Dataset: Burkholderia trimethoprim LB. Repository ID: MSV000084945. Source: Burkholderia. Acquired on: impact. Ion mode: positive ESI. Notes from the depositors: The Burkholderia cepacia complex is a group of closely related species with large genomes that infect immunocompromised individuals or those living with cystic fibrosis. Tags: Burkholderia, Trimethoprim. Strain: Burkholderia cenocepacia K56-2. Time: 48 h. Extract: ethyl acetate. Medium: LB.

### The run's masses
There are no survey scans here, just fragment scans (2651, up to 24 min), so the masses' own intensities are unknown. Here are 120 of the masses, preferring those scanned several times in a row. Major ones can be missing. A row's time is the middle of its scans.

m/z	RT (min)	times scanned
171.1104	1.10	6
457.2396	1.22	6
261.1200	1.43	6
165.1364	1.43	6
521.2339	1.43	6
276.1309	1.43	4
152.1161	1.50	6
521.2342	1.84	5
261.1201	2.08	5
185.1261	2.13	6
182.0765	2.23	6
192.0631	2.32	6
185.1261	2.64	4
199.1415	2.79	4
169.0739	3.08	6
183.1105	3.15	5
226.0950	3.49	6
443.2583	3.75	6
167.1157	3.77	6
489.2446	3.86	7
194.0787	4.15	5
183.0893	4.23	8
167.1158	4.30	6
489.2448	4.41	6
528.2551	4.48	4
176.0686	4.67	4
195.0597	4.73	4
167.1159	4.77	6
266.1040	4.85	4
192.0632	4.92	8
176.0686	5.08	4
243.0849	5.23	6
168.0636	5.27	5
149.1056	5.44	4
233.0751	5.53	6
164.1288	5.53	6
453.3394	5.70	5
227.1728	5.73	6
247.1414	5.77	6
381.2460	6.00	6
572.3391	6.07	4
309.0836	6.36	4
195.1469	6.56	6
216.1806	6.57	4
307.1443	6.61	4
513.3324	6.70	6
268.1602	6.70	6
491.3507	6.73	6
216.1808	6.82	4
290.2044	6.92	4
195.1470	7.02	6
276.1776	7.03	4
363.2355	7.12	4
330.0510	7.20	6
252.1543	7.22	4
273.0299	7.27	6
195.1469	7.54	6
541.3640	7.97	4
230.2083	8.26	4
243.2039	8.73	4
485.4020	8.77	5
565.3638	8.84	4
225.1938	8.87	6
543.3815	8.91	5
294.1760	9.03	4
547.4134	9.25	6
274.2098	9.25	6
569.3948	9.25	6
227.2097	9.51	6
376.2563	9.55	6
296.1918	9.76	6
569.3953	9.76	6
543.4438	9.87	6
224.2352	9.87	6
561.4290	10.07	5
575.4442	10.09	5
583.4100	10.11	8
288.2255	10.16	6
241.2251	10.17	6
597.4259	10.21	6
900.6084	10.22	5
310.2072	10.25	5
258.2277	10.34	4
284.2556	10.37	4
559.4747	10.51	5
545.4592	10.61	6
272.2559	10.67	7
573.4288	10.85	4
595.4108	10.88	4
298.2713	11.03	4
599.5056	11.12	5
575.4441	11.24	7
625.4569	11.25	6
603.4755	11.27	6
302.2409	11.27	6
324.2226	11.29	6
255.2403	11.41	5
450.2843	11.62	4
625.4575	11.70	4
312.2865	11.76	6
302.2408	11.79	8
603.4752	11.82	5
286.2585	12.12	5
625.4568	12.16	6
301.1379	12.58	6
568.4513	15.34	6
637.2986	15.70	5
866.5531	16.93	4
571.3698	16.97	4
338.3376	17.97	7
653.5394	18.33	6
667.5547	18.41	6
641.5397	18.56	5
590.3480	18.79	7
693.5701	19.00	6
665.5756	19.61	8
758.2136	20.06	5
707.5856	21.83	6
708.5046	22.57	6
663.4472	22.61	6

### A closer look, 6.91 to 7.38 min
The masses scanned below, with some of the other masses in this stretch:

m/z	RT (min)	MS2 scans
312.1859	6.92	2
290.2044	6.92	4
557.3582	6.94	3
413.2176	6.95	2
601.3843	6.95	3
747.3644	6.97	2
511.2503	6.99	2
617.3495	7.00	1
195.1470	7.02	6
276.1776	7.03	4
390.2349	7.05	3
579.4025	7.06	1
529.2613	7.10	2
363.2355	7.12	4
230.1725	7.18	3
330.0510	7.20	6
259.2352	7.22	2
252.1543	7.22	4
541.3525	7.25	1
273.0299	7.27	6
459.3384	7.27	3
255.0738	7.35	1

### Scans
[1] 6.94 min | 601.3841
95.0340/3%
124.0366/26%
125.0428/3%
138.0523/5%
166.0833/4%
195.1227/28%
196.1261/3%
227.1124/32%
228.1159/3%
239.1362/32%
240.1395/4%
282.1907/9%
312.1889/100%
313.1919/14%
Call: Tentative composition C26H54N6NaO8+. (p = 0.71).
Assigned peaks: 138.0523: C5H9NNaO2+

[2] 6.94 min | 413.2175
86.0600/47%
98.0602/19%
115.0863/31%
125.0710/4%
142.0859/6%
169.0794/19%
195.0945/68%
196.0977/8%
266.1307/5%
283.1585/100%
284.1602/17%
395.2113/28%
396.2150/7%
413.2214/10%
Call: By mass alone: 115.0863 C5H11N2O+, 86.0600 C4H8NO+.

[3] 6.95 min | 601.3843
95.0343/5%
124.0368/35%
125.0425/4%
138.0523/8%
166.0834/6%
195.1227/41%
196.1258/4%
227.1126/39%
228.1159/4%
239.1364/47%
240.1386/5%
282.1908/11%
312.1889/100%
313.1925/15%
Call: Tentative composition C26H54N6NaO8+. (p = 0.71).
Assigned peaks: 138.0523: C5H9NNaO2+; 124.0368: C4H7NNaO2+

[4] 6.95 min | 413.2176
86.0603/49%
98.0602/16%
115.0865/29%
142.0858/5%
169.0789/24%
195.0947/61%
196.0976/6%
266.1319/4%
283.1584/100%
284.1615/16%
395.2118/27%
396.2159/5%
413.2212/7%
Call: By mass alone: 115.0865 C5H11N2O+, 86.0603 C4H8NO+.

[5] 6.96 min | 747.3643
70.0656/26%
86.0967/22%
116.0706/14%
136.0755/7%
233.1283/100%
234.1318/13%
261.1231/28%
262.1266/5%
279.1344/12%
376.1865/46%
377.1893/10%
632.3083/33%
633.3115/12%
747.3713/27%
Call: Ion C39H51N6O9+, likely [M+H]+ of C39H50N6O9; structure open. (p = 0.99). Likely class: Polypeptides.
Structure candidates for C39H50N6O9 [M+H]+, most likely first: CC(C)CC(NC(=O)C(Cc1ccccc1)NC(=O)C1CCC(=O)N1)C(=O)N1CCCC1C(=O)NC(Cc1ccc(O)cc1)C(=O)N1CCCC1C(=O)O (in silico), p=16%; something else, p=84%
Assigned peaks: 747.3713: precursor; 632.3083: C34H42N5O7+; 376.1865: C19H26N3O5+; 261.1231: C14H17N2O3+; 233.1283: C13H17N2O2+; 136.0755: C8H10NO+; 116.0706: C5H10NO2+; 86.0967: C5H12N+; 70.0656: C4H8N+

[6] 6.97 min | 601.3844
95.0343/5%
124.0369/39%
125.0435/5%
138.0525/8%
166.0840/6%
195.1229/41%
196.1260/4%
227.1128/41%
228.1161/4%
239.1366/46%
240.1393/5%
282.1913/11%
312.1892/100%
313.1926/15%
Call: Tentative composition C26H54N6NaO8+. (p = 0.71).
Assigned peaks: 166.0840: C7H13NNaO2+; 138.0525: C5H9NNaO2+; 124.0369: C4H7NNaO2+

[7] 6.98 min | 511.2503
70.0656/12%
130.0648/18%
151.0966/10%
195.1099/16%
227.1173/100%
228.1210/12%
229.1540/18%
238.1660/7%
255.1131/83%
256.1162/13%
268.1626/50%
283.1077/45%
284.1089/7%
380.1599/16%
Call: Ion C27H35N4O6+, likely [M+H]+ of C27H34N4O6; structure open. (p = 0.94).
Assigned peaks: 380.1599: C21H22N3O4+; 283.1077: C16H15N2O3+; 255.1131: C15H15N2O2+; 238.1660: C10H24NO5+; 229.1540: C11H21N2O3+; 227.1173: C14H15N2O+; 130.0648: C9H8N+; 70.0656: C4H8N+

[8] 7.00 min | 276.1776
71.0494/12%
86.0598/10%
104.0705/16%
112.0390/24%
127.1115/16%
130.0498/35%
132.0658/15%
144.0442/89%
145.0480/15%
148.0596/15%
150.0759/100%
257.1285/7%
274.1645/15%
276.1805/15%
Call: Tentative composition C13H26NO5+. (p = 0.82).
Assigned peaks: 276.1805: precursor; 150.0759: C5H12NO4+; 148.0596: C5H10NO4+; 132.0658: C5H10NO3+; 130.0498: C5H8NO3+; 127.1115: C8H15O+; 112.0390: C5H6NO2+; 104.0705: C4H10NO2+; 86.0598: C4H8NO+; 71.0494: C4H7O+

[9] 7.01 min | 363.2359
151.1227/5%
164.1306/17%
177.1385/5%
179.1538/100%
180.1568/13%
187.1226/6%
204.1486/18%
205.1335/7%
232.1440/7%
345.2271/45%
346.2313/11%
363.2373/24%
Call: Tentative composition C19H31N4O3+. (p = 0.66).
Assigned peaks: 363.2373: precursor; 345.2271: C19H29N4O2+ (H2O lost); 232.1440: C13H18N3O+; 205.1335: C12H17N2O+; 204.1486: C12H18N3+; 187.1226: C12H15N2+; 179.1538: C11H19N2+; 177.1385: C11H17N2+; 151.1227: C9H15N2+

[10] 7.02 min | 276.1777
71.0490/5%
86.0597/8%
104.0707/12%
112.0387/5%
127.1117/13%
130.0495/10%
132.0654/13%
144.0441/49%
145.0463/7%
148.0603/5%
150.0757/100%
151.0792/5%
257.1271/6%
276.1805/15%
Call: Tentative composition C13H26NO5+. This scan alone may not settle the call. (p = 0.78).
Assigned peaks: 276.1805: precursor; 150.0757: C5H12NO4+; 148.0603: C5H10NO4+; 132.0654: C5H10NO3+; 130.0495: C5H8NO3+; 127.1117: C8H15O+; 112.0387: C5H6NO2+; 104.0707: C4H10NO2+; 86.0597: C4H8NO+; 71.0490: C4H7O+

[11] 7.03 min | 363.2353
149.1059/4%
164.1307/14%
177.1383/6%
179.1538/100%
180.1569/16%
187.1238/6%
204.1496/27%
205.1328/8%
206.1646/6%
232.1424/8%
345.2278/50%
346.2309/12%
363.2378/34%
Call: Tentative composition C19H31N4O3+. (p = 0.66).
Assigned peaks: 363.2378: precursor; 345.2278: C19H29N4O2+ (H2O lost); 232.1424: C13H18N3O+; 206.1646: C12H20N3+; 205.1328: C12H17N2O+; 204.1496: C12H18N3+; 187.1238: C12H15N2+; 179.1538: C11H19N2+; 177.1383: C11H17N2+; 149.1059: C9H13N2+

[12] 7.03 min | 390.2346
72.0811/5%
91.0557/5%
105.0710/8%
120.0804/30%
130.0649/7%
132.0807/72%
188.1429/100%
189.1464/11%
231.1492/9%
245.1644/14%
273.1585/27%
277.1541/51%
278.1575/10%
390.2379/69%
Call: Tentative composition C21H32N3O4+. (p = 0.78).
Assigned peaks: 390.2379: precursor; 277.1541: C15H21N2O3+; 273.1585: C16H21N2O2+; 245.1644: C15H21N2O+; 231.1492: C14H19N2O+; 188.1429: C13H18N+; 132.0807: C9H10N+; 130.0649: C9H8N+; 120.0804: C8H10N+; 105.0710: C8H9+; 72.0811: C4H10N+

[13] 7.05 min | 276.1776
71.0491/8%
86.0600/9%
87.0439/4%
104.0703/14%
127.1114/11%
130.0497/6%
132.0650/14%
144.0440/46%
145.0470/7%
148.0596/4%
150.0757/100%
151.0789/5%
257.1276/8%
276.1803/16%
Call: Tentative composition C13H26NO5+. This scan alone may not settle the call. (p = 0.77).
Assigned peaks: 276.1803: precursor; 150.0757: C5H12NO4+; 132.0650: C5H10NO3+; 130.0497: C5H8NO3+; 127.1114: C8H15O+; 104.0703: C4H10NO2+; 86.0600: C4H8NO+; 71.0491: C4H7O+

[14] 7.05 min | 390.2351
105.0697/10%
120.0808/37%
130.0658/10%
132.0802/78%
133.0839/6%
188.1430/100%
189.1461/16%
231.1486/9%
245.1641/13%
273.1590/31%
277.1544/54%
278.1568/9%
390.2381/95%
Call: Tentative composition C21H32N3O4+. (p = 0.78).
Assigned peaks: 390.2381: precursor; 277.1544: C15H21N2O3+; 273.1590: C16H21N2O2+; 245.1641: C15H21N2O+; 231.1486: C14H19N2O+; 188.1430: C13H18N+; 132.0802: C9H10N+; 130.0658: C9H8N+; 120.0808: C8H10N+; 105.0697: C8H9+

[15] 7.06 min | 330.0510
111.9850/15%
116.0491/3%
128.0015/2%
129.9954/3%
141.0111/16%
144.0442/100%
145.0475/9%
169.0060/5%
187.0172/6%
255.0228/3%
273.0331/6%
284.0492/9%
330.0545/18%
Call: [M+H]+ of C15H11N3O4S, probably Indolokine A3, O=C(O)CNC(=O)c1csc(C(=O)c2c[nH]c3ccccc23)n1. (p = 0.79). Likely class: Carboxylic acids and derivatives.
Structure candidates for C15H11N3O4S [M+H]+, most likely first: Indolokine A3, O=C(O)CNC(=O)c1csc(C(=O)c2c[nH]c3ccccc23)n1, p=79%; something else, p=21%
Assigned peaks: 330.0545: precursor; 284.0492: C14H10N3O2S+ (CH2O2 lost); 273.0331: C13H9N2O3S+ (C2H3NO lost); 169.0060: C6H5N2O2S+; 144.0442: C9H6NO+ (*C(=O)c1c[nH]c2ccccc12); 141.0111: C5H5N2OS+; 111.9850: C4H2NOS+

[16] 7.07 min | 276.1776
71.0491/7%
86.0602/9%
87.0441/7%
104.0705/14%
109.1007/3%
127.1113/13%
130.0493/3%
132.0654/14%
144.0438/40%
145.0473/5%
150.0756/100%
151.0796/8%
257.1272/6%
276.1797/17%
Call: Tentative composition C13H26NO5+. This scan alone may not settle the call. (p = 0.72).
Assigned peaks: 276.1797: precursor; 150.0756: C5H12NO4+; 132.0654: C5H10NO3+; 127.1113: C8H15O+; 104.0705: C4H10NO2+; 87.0441: C4H7O2+; 86.0602: C4H8NO+; 71.0491: C4H7O+

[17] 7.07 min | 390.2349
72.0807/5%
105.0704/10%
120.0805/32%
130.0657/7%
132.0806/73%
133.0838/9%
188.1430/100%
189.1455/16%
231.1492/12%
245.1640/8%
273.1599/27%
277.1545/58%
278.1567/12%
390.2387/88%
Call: Tentative composition C21H32N3O4+. (p = 0.78).
Assigned peaks: 390.2387: precursor; 277.1545: C15H21N2O3+; 273.1599: C16H21N2O2+; 245.1640: C15H21N2O+; 231.1492: C14H19N2O+; 188.1430: C13H18N+; 132.0806: C9H10N+; 130.0657: C9H8N+; 120.0805: C8H10N+; 105.0704: C8H9+; 72.0807: C4H10N+

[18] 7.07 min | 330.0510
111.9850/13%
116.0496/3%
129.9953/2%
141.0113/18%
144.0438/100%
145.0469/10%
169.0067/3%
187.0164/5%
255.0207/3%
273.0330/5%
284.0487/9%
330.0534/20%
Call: [M+H]+ of C15H11N3O4S, probably Indolokine A3, O=C(O)CNC(=O)c1csc(C(=O)c2c[nH]c3ccccc23)n1. (p = 0.79). Likely class: Carboxylic acids and derivatives.
Structure candidates for C15H11N3O4S [M+H]+, most likely first: Indolokine A3, O=C(O)CNC(=O)c1csc(C(=O)c2c[nH]c3ccccc23)n1, p=79%; something else, p=21%
Assigned peaks: 330.0534: precursor; 284.0487: C14H10N3O2S+ (CH2O2 lost); 273.0330: C13H9N2O3S+ (C2H3NO lost); 144.0438: C9H6NO+ (*C(=O)c1c[nH]c2ccccc12); 141.0113: C5H5N2OS+; 111.9850: C4H2NOS+

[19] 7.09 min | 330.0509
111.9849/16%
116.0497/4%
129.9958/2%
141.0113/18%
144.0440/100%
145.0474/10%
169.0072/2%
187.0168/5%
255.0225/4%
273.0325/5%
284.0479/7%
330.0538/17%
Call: [M+H]+ of C15H11N3O4S, probably Indolokine A3, O=C(O)CNC(=O)c1csc(C(=O)c2c[nH]c3ccccc23)n1. (p = 0.79). Likely class: Carboxylic acids and derivatives.
Structure candidates for C15H11N3O4S [M+H]+, most likely first: Indolokine A3, O=C(O)CNC(=O)c1csc(C(=O)c2c[nH]c3ccccc23)n1, p=79%; something else, p=21%
Assigned peaks: 330.0538: precursor; 284.0479: C14H10N3O2S+ (CH2O2 lost); 273.0325: C13H9N2O3S+ (C2H3NO lost); 144.0440: C9H6NO+ (*C(=O)c1c[nH]c2ccccc12); 141.0113: C5H5N2OS+; 111.9849: C4H2NOS+

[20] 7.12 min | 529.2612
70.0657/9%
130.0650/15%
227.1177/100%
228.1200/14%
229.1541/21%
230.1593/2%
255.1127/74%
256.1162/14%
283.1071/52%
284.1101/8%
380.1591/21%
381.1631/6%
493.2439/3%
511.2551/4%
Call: Tentative composition C27H37N4O7+. This ion alone may not settle the call. (p = 0.70).
Assigned peaks: 511.2551: C27H35N4O6+ (H2O lost); 380.1591: C21H22N3O4+; 283.1071: C16H15N2O3+; 255.1127: C15H15N2O2+; 229.1541: C11H21N2O3+; 227.1177: C14H15N2O+; 130.0650: C9H8N+; 70.0657: C4H8N+

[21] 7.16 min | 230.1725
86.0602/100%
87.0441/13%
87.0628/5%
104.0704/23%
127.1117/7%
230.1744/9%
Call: Ion C12H24NO3+, likely [M+H]+ of C12H23NO3; structure open. (p = 0.99). Likely class: Carboxylic acids and derivatives.
Structure candidates for C12H23NO3 [M+H]+, most likely first: GABA-C8:0, CCCCCCCC(=O)NCCCC(=O)O, p=23%; Gly-C10:0, CCCCCCCCCC(=O)NCC(=O)O, p=4%; something else, p=73%
Assigned peaks: 230.1744: precursor; 127.1117: C8H15O+; 104.0704: C4H10NO2+; 87.0441: C4H7O2+; 86.0602: C4H8NO+

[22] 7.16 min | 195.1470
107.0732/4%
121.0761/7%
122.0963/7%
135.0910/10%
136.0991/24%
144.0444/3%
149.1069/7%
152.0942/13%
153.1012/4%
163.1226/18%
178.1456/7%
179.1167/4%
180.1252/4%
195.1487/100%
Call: Composition C11H19N2O+; not identified further. (p = 0.99). Likely class: Diazines.
Assigned peaks: 195.1487: precursor; 179.1167: C10H15N2O+ (CH4 lost); 163.1226: C10H15N2+ (CH4O lost); 153.1012: C8H13N2O+ (C3H6 lost); 149.1069: C9H13N2+ (C2H6O lost); 135.0910: C8H11N2+ (C3H8O lost); 122.0963: C8H12N+ (C3H7NO lost); 121.0761: C7H9N2+ (C4H10O lost)

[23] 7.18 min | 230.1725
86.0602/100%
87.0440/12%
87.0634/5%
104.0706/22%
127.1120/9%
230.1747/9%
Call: Ion C12H24NO3+, likely [M+H]+ of C12H23NO3; structure open. (p = 0.86). Likely class: Carboxylic acids and derivatives.
Assigned peaks: 230.1747: precursor; 127.1120: C8H15O+; 104.0706: C4H10NO2+; 87.0440: C4H7O2+; 86.0602: C4H8NO+

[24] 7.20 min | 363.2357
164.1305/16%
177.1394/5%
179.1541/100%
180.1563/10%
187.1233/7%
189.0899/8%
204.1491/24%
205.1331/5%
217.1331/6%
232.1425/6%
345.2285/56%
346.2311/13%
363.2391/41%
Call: Tentative composition C19H31N4O3+. (p = 0.66).
Assigned peaks: 363.2391: precursor; 345.2285: C19H29N4O2+ (H2O lost); 232.1425: C13H18N3O+; 217.1331: C13H17N2O+; 205.1331: C12H17N2O+; 204.1491: C12H18N3+; 189.0899: C12H13O2+; 187.1233: C12H15N2+; 179.1541: C11H19N2+; 177.1394: C11H17N2+

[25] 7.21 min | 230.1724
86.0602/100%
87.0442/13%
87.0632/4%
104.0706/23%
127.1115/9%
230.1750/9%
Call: Ion C12H24NO3+, likely [M+H]+ of C12H23NO3; structure open. (p = 0.86).
Assigned peaks: 230.1750: precursor; 127.1115: C8H15O+; 104.0706: C4H10NO2+; 87.0442: C4H7O2+; 86.0602: C4H8NO+

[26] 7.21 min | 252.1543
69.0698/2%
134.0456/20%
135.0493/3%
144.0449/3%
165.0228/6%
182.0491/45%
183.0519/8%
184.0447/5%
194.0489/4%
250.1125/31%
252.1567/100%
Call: Appears at about the same time as scan 21, and the two masses fit one molecule, C12H23NO3, as [M+H]+ there and [M+Na]+ here. That would make the ion C12H23NNaO3+.

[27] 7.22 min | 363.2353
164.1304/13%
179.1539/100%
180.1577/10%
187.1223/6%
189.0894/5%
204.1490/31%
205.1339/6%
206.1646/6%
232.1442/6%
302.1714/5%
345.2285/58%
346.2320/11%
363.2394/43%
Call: Tentative composition C19H31N4O3+. (p = 0.66).
Assigned peaks: 363.2394: precursor; 345.2285: C19H29N4O2+ (H2O lost); 232.1442: C13H18N3O+; 206.1646: C12H20N3+; 205.1339: C12H17N2O+; 204.1490: C12H18N3+; 187.1223: C12H15N2+; 179.1539: C11H19N2+

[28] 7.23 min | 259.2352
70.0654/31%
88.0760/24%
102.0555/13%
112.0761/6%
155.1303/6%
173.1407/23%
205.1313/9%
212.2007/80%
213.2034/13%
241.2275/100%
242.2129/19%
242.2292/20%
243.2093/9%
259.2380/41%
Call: Ion C14H31N2O2+, likely [M+H]+ of C14H30N2O2; structure open. (p = 0.87).
Assigned peaks: 259.2380: precursor; 242.2129: C14H28NO2+ (NH3 lost); 241.2275: C14H29N2O+ (H2O lost); 212.2007: C13H26NO+ (CH5NO lost); 112.0761: C6H10NO+; 102.0555: C4H8NO2+; 88.0760: C4H10NO+; 70.0654: C4H8N+

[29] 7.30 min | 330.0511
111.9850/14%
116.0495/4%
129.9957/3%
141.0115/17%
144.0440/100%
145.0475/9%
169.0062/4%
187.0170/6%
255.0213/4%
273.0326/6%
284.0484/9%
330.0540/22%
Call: [M+H]+ of C15H11N3O4S, probably Indolokine A3, O=C(O)CNC(=O)c1csc(C(=O)c2c[nH]c3ccccc23)n1. (p = 0.79). Likely class: Carboxylic acids and derivatives.
Structure candidates for C15H11N3O4S [M+H]+, most likely first: Indolokine A3, O=C(O)CNC(=O)c1csc(C(=O)c2c[nH]c3ccccc23)n1, p=79%; something else, p=21%
Assigned peaks: 330.0540: precursor; 284.0484: C14H10N3O2S+ (CH2O2 lost); 273.0326: C13H9N2O3S+ (C2H3NO lost); 144.0440: C9H6NO+ (*C(=O)c1c[nH]c2ccccc12); 141.0115: C5H5N2OS+; 111.9850: C4H2NOS+

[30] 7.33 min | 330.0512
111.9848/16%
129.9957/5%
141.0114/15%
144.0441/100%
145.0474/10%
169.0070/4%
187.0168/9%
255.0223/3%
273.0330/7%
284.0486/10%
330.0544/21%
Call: [M+H]+ of C15H11N3O4S, probably Indolokine A3, O=C(O)CNC(=O)c1csc(C(=O)c2c[nH]c3ccccc23)n1. (p = 0.79). Likely class: Carboxylic acids and derivatives.
Structure candidates for C15H11N3O4S [M+H]+, most likely first: Indolokine A3, O=C(O)CNC(=O)c1csc(C(=O)c2c[nH]c3ccccc23)n1, p=79%; something else, p=21%
Assigned peaks: 330.0544: precursor; 284.0486: C14H10N3O2S+ (CH2O2 lost); 273.0330: C13H9N2O3S+ (C2H3NO lost); 144.0441: C9H6NO+ (*C(=O)c1c[nH]c2ccccc12); 141.0114: C5H5N2OS+; 129.9957: C4H4NO2S+; 111.9848: C4H2NOS+

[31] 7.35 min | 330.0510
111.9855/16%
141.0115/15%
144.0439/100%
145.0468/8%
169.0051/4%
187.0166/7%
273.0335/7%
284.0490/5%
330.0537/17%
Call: [M+H]+ of C15H11N3O4S, probably Indolokine A3, O=C(O)CNC(=O)c1csc(C(=O)c2c[nH]c3ccccc23)n1. (p = 0.79). Likely class: Carboxylic acids and derivatives.
Structure candidates for C15H11N3O4S [M+H]+, most likely first: Indolokine A3, O=C(O)CNC(=O)c1csc(C(=O)c2c[nH]c3ccccc23)n1, p=79%; something else, p=21%
Assigned peaks: 330.0537: precursor; 284.0490: C14H10N3O2S+ (CH2O2 lost); 273.0335: C13H9N2O3S+ (C2H3NO lost); 144.0439: C9H6NO+ (*C(=O)c1c[nH]c2ccccc12); 141.0115: C5H5N2OS+; 111.9855: C4H2NOS+

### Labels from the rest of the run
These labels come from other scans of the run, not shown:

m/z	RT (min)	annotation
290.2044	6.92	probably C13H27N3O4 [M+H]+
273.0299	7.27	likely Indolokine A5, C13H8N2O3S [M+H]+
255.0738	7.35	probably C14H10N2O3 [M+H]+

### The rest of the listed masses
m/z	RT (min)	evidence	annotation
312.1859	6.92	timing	probably [M+Na]+ of the molecule that gives 290.2044 (C13H27N3O4)
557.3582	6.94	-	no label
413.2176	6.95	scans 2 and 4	no label
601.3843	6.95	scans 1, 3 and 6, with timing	probably [2M+Na]+ of the molecule that gives 290.2044 (C13H27N3O4)
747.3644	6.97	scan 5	probably C39H50N6O9 [M+H]+
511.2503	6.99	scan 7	probably C27H34N4O6 [M+H]+
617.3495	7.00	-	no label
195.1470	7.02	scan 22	C11H19N2O+
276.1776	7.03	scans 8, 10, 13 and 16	tentatively C13H26NO5+
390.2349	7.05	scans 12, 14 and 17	tentatively C21H32N3O4+
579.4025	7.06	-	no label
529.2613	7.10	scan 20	tentatively C27H37N4O7+
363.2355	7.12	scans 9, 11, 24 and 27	tentatively C19H31N4O3+
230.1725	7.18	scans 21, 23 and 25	probably C12H23NO3 [M+H]+
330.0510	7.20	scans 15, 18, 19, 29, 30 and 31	likely Indolokine A3, C15H11N3O4S [M+H]+
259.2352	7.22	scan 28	probably C14H30N2O2 [M+H]+
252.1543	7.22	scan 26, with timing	probably [M+Na]+ of the molecule that gives 230.1725 (C12H23NO3)
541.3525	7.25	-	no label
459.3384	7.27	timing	probably [2M+H]+ of the molecule that gives 230.1725 (C12H23NO3)

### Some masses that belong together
- At 6.92 min, 3 masses probably come from one molecule, C13H27N3O4: 290.2044 [M+H]+, 312.1859 [M+Na]+ and 601.3843 [2M+Na]+.
- At 7.18 min, 3 masses probably come from one molecule, C12H23NO3: 230.1725 [M+H]+, 252.1543 [M+Na]+ and 459.3384 [2M+H]+.